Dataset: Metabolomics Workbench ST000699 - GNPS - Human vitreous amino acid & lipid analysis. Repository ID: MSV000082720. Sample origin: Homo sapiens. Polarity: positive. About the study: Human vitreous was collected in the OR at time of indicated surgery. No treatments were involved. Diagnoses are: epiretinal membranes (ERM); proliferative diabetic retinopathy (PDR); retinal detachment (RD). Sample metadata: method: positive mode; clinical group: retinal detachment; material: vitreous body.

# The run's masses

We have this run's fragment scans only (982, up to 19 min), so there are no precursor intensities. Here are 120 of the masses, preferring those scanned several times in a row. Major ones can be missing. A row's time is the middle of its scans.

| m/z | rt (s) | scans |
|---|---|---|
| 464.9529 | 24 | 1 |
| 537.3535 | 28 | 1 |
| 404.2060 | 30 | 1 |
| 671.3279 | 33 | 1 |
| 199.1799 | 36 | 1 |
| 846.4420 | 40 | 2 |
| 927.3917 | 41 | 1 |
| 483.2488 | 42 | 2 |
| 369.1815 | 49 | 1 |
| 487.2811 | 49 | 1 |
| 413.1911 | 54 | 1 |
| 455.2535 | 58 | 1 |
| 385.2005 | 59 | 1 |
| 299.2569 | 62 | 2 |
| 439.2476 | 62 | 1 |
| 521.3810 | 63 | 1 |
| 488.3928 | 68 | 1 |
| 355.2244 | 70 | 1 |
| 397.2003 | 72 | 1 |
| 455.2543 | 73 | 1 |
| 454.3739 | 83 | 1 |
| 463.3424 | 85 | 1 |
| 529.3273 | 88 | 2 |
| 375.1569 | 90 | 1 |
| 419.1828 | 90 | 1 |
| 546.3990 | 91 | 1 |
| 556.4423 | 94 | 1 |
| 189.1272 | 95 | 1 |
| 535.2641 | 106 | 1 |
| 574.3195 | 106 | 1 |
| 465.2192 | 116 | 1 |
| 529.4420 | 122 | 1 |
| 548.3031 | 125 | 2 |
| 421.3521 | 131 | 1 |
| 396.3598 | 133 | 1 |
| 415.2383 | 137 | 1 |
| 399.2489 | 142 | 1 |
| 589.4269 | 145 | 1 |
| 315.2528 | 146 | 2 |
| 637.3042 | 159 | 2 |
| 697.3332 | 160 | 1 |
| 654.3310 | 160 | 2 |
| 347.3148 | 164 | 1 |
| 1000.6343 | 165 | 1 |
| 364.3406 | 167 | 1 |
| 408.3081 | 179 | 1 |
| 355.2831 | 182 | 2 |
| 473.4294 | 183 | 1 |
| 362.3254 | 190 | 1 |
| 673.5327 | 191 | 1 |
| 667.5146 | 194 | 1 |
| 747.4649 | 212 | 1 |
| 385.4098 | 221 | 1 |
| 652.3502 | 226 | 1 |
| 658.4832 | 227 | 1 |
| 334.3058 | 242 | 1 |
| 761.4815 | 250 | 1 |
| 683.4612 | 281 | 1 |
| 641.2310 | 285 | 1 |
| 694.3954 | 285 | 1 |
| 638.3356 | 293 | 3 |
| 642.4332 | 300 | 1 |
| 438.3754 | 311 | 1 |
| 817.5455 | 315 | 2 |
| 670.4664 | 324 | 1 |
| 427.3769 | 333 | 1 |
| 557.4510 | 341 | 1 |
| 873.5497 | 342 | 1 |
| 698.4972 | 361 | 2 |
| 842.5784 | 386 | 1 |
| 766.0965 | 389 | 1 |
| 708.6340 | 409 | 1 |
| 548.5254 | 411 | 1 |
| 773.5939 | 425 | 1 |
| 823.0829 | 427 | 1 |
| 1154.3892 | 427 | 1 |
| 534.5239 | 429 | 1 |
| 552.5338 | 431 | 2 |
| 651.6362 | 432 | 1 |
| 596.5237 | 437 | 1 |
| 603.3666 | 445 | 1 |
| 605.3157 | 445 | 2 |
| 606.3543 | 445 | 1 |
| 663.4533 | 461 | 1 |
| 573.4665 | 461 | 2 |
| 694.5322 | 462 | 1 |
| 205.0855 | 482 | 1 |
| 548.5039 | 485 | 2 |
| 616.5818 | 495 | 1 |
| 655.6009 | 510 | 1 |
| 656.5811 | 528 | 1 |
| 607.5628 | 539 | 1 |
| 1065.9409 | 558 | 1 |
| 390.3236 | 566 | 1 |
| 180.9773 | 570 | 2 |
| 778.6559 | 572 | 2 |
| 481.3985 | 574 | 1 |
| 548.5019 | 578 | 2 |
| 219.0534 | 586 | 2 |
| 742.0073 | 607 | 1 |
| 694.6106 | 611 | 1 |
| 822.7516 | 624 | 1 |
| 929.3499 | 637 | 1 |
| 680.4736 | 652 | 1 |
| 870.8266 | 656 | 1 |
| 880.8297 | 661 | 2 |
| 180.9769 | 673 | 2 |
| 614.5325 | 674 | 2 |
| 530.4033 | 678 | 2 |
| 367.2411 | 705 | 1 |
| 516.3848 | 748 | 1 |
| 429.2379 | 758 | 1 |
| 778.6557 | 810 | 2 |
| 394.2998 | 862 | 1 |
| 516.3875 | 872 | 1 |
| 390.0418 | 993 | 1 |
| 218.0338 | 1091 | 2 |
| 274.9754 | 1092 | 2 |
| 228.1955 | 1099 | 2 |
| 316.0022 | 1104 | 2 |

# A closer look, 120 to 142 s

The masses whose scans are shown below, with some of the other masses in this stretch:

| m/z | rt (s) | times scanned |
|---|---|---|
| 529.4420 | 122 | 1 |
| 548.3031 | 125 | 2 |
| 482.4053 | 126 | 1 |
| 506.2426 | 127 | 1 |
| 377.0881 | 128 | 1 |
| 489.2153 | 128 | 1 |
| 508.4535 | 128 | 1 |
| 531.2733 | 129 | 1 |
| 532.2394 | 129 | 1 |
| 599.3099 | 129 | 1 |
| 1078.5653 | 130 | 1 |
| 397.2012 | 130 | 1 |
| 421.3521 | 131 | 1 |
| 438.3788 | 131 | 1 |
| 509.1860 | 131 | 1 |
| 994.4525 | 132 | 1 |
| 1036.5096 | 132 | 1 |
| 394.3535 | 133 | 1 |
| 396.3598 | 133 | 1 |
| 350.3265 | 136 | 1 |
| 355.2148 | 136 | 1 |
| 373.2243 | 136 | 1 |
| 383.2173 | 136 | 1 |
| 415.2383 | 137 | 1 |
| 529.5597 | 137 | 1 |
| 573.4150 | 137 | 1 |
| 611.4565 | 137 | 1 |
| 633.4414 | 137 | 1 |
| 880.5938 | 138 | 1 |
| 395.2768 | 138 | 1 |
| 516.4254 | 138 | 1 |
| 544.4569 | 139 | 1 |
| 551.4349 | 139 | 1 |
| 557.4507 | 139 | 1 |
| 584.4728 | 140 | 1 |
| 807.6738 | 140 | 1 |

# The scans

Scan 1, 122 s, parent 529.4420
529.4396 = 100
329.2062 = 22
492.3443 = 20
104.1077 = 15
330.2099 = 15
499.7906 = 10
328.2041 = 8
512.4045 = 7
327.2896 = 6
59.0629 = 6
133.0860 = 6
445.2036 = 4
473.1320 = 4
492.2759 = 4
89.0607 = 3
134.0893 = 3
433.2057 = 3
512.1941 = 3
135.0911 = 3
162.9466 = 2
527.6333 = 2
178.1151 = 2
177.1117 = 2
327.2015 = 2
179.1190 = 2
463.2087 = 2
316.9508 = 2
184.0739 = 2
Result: Small ions: 135.0911 C8H11N2+, 104.1077 C5H14NO+, 89.0607 C4H9O2+. Possible markers: 104.1077 (choline), 89.0607 (polyethylene glycol unit).

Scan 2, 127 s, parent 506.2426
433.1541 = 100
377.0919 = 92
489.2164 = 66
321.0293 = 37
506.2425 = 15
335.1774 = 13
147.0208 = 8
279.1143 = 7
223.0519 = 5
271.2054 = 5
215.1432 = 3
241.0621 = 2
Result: Likely formula C23H38O7P2 ([M+NH4]+, ion C23H42NO7P2+). Confidence 0.81.
Candidates for C23H38O7P2 [M+NH4]+, with the chance of each: CC(C)(C)c1cc(C(C)(C)C)c(OP2OCC3(CO2)COP(=O)(O)OC3)c(C(C)(C)C)c1 (in silico): 0.18 | something else: 0.82
Annotated peaks: 147.0208: C5H8O3P+ | 223.0519: C11H12O3P+ | 271.2054: C19H27O+ | 279.1143: C15H20O3P+ | 321.0293: C11H15O7P2+ | 335.1774: C19H28O3P+ | 377.0919: C15H23O7P2+ | 433.1541: C19H31O7P2+ loss of C4H11N | 489.2164: C23H39O7P2+ loss of NH3 | 506.2425: C23H42NO7P2+ precursor

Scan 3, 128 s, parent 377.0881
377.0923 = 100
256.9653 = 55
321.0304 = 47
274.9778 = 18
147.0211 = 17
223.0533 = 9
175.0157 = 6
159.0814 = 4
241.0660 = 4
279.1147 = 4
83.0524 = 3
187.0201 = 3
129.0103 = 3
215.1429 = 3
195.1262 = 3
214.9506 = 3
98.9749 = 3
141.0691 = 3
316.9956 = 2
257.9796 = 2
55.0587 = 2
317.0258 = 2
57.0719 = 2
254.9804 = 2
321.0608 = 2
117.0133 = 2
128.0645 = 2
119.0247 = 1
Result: Reads as iron adduct ion (FeC17H23NO5+). Confidence 0.82.

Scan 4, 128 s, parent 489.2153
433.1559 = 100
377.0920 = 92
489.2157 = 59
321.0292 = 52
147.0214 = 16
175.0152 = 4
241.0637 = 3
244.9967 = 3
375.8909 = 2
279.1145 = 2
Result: Comes out with scan 2, and together they fit one molecule, C23H38O7P2, as [M+NH4]+ there and [M+H]+ here. That would make the ion C23H39O7P2+.
Annotated peaks: 147.0214: C5H8O3P+ | 321.0292: C11H15O7P2+ | 377.0920: C15H23O7P2+ | 433.1559: C19H31O7P2+ loss of C4H8 | 489.2157: C23H39O7P2+ precursor

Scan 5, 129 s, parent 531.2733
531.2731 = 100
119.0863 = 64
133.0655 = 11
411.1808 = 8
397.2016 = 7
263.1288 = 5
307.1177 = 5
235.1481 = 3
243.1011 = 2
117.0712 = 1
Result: Ion formula probably C33H39O6+. Another ion of the same compound would help confirm this. Confidence 0.88.
Annotated peaks: 119.0863: C9H11+ | 133.0655: C9H9O+ | 235.1481: C18H19+ | 263.1288: C15H19O4+ | 307.1177: C16H19O6+ | 397.2016: C24H29O5+ | 411.1808: C24H27O6+ | 531.2731: C33H39O6+ precursor

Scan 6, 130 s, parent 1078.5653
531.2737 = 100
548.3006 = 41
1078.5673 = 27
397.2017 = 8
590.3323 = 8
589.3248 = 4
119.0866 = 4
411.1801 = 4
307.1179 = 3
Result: Ion formula probably C66H80NO12+. Another ion of the same compound would help confirm this. Some main peaks are unassigned, so the spectrum may be mixed.

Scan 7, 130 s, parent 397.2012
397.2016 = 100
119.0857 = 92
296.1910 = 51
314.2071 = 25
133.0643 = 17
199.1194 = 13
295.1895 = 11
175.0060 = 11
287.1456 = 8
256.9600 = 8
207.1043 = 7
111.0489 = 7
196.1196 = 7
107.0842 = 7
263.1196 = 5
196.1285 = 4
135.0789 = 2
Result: Ion formula probably C24H29O5+. A better scan would help confirm this.

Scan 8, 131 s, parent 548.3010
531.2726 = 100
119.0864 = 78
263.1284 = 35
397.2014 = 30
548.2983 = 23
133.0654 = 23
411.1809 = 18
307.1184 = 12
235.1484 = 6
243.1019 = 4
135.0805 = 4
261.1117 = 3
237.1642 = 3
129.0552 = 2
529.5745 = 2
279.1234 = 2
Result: Likely formula C33H38O6 ([M+NH4]+, ion C33H42NO6+). Confidence 0.90.
Annotated peaks: 119.0864: C9H11+ | 133.0654: C9H9O+ | 135.0805: C9H11O+ | 235.1484: C18H19+ | 243.1019: C15H15O3+ | 263.1284: C15H19O4+ | 307.1184: C16H19O6+ | 397.2014: C24H29O5+ | 411.1809: C24H27O6+ | 531.2726: C33H39O6+ loss of NH3 | 548.2983: C33H42NO6+ precursor

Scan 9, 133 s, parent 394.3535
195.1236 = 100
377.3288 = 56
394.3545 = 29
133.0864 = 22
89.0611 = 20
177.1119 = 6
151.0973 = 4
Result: Likely formula C21H44O5 ([M+NH4]+, ion C21H48NO5+). Confidence 0.95. Class: Organooxygen compounds.
Candidates for C21H44O5 [M+NH4]+, with the chance of each: 2-[2-[2-(2-tridecoxyethoxy)ethoxy]ethoxy]ethanol, CCCCCCCCCCCCCOCCOCCOCCOCCO: 0.26 | 2-[2-[2-[2-(11-methyldodecoxy)ethoxy]ethoxy]ethoxy]ethanol, CC(C)CCCCCCCCCCOCCOCCOCCOCCO: 0.03 | something else: 0.71
Annotated peaks: 151.0973: C6H15O4+ | 195.1236: C8H19O5+ | 377.3288: C21H45O5+ loss of NH3 | 394.3545: C21H48NO5+ precursor

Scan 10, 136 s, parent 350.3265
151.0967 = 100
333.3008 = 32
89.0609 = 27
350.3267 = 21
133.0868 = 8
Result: [M+NH4]+ of C19H40O4; a weak lead is 2-[2-(2-tridecoxyethoxy)ethoxy]ethanol, CCCCCCCCCCCCCOCCOCCOCCO or something close to it. Confidence 0.51. Class: Organooxygen compounds.
Annotated peaks: 151.0967: C6H15O4+ | 333.3008: C19H41O4+ loss of NH3 | 350.3267: C19H44NO4+ precursor

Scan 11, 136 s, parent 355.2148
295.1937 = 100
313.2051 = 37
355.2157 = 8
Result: Losses from the precursor: C2H2O to 313.2051, C2H4O2 to 295.1937.

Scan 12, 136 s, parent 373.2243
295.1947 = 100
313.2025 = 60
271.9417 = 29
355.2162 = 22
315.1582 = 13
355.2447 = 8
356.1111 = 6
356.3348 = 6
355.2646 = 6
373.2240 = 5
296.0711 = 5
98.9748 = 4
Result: Losses from the precursor: H2O to 355.2162, C2H4O2 to 313.2025. Candidate ion formulas, none certain: C18H34N2O4P+ 0.11.

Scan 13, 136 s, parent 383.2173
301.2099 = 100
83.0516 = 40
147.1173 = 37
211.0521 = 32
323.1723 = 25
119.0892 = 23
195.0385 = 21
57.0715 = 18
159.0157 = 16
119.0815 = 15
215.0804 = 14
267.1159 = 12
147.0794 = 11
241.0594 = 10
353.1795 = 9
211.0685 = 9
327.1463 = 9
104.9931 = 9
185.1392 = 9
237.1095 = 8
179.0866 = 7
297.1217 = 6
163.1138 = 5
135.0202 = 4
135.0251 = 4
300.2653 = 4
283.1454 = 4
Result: Small ions: 147.1173 C11H15+, 119.0815 C4H11N2O2+.

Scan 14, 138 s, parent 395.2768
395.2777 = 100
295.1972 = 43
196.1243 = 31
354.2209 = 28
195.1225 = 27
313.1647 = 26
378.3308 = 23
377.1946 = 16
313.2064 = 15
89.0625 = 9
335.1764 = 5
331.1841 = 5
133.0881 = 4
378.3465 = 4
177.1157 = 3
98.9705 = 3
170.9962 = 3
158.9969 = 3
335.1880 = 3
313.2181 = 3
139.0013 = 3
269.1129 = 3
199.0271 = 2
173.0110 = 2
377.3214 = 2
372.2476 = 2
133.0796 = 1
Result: Ion formula probably C21H40NaO5+. Another ion of the same compound would help confirm this.

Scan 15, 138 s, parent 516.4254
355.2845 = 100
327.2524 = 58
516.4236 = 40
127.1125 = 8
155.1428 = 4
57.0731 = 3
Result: Likely formula C29H54O6 ([M+NH4]+, ion C29H58NO6+). Confidence 0.99. Class: Glycerolipids.
Annotated peaks: 127.1125: C8H15O+ | 155.1428: C10H19O+ | 327.2524: C19H35O4+ | 355.2845: C21H39O4+ | 516.4236: C29H58NO6+ precursor

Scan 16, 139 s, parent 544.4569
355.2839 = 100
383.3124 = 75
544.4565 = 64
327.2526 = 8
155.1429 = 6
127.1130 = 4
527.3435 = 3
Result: Likely formula C31H58O6 ([M+NH4]+, ion C31H62NO6+). Confidence 0.99. Class: Glycerolipids.
Annotated peaks: 155.1429: C10H19O+ | 327.2526: C19H35O4+ | 355.2839: C21H39O4+ | 544.4565: C31H62NO6+ precursor

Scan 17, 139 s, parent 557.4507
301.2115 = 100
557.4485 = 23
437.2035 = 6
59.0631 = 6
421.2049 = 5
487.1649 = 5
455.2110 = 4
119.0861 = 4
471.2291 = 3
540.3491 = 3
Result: Ion formula C31H61N2O6+; adduct and structure open. Another ion of the same compound would help confirm this. Confidence 0.96.
Annotated peaks: 301.2115: C15H29N2O4+ | 557.4485: C31H61N2O6+ precursor

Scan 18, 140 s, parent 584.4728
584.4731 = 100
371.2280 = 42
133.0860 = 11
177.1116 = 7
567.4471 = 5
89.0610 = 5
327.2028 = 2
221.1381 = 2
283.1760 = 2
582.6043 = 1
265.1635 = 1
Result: [M+NH4]+ of C30H62O9; a weak lead is CCCCCCCCCCCCCCOCCOCCOCCOCCOCCOCCOCCOCCO or something close to it. Confidence 0.51. Class: Organooxygen compounds.
Candidates for C30H62O9 [M+NH4]+, with the chance of each: CCCCCCCCCCCCCCOCCOCCOCCOCCOCCOCCOCCOCCO: 0.39 | CCCCCCCCCCCCC(C)OCCOCCOCCOCCOCCOCCOCCOCCO (in silico): 0.05 | something else: 0.56
Annotated peaks: 133.0860: C6H13O3+ | 177.1116: C8H17O4+ | 221.1381: C10H21O5+ | 327.2028: C14H31O8+ | 371.2280: C16H35O9+ | 567.4471: C30H63O9+ loss of NH3 | 584.4731: C30H66NO9+ precursor

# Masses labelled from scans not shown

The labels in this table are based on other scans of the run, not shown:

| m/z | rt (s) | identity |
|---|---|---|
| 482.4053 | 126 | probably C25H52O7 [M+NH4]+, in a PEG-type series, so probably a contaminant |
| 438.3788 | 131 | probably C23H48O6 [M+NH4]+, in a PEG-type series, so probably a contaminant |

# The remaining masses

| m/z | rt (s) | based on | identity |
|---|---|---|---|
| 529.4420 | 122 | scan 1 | unknown |
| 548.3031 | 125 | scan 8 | probably C33H38O6 [M+NH4]+ |
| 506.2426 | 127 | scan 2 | probably C23H38O7P2 [M+NH4]+ |
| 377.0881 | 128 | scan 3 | probably an iron adduct ion |
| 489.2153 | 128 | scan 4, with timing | probably [M+H]+ of the molecule that gives 506.2426 (C23H38O7P2) |
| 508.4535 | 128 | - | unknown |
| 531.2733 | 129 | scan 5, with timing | probably [M+H]+ of the molecule that gives 548.3031 (C33H38O6) |
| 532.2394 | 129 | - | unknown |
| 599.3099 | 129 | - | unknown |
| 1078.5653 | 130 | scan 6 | tentatively C66H80NO12+ (the spectrum may be mixed) |
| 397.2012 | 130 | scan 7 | tentatively C24H29O5+ |
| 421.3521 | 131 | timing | probably [M+H]+ of the molecule that gives 438.3788 (C23H48O6), in a PEG-type series, so probably a contaminant |
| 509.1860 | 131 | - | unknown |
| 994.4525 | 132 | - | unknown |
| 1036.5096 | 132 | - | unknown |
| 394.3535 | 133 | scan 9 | probably C21H44O5 [M+NH4]+, in a PEG-type series, so probably a contaminant |
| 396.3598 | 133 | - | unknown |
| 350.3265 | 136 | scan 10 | tentatively 2-[2-(2-tridecoxyethoxy)ethoxy]ethanol or an isomer, C19H40O4 [M+NH4]+, usually a lab contaminant |
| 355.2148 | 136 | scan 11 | unknown |
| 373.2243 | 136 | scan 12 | unknown |
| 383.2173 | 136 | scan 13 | unknown |
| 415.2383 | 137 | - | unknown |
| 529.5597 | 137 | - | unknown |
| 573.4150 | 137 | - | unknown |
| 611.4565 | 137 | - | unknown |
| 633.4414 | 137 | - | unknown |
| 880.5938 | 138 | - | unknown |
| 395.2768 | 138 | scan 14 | tentatively C21H40NaO5+ |
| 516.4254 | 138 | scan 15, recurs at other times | probably C29H54O6 [M+NH4]+ (perhaps background, or a peak's tail) |
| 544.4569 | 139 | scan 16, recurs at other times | probably C31H58O6 [M+NH4]+ (perhaps background, or a peak's tail) |
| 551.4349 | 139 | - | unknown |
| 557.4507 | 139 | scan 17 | probably C31H61N2O6+ |
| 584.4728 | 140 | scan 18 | tentatively CCCCCCCCCCCCCCOCCOCCOCCOCCOCCOCCOCCOCCO or an isomer, C30H62O9 [M+NH4]+, usually a lab contaminant |
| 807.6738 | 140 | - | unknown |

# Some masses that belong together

- At 125 s, 2 masses probably come from one molecule, C33H38O6: 548.3031 [M+NH4]+ and 531.2733 [M+H]+.
- At 127 s, 2 masses probably come from one molecule, C23H38O7P2: 506.2426 [M+NH4]+ and 489.2153 [M+H]+.
- At 131 s, 2 masses probably come from one molecule, C23H48O6, in a PEG-type series, so probably a contaminant: 438.3788 [M+NH4]+ and 421.3521 [M+H]+.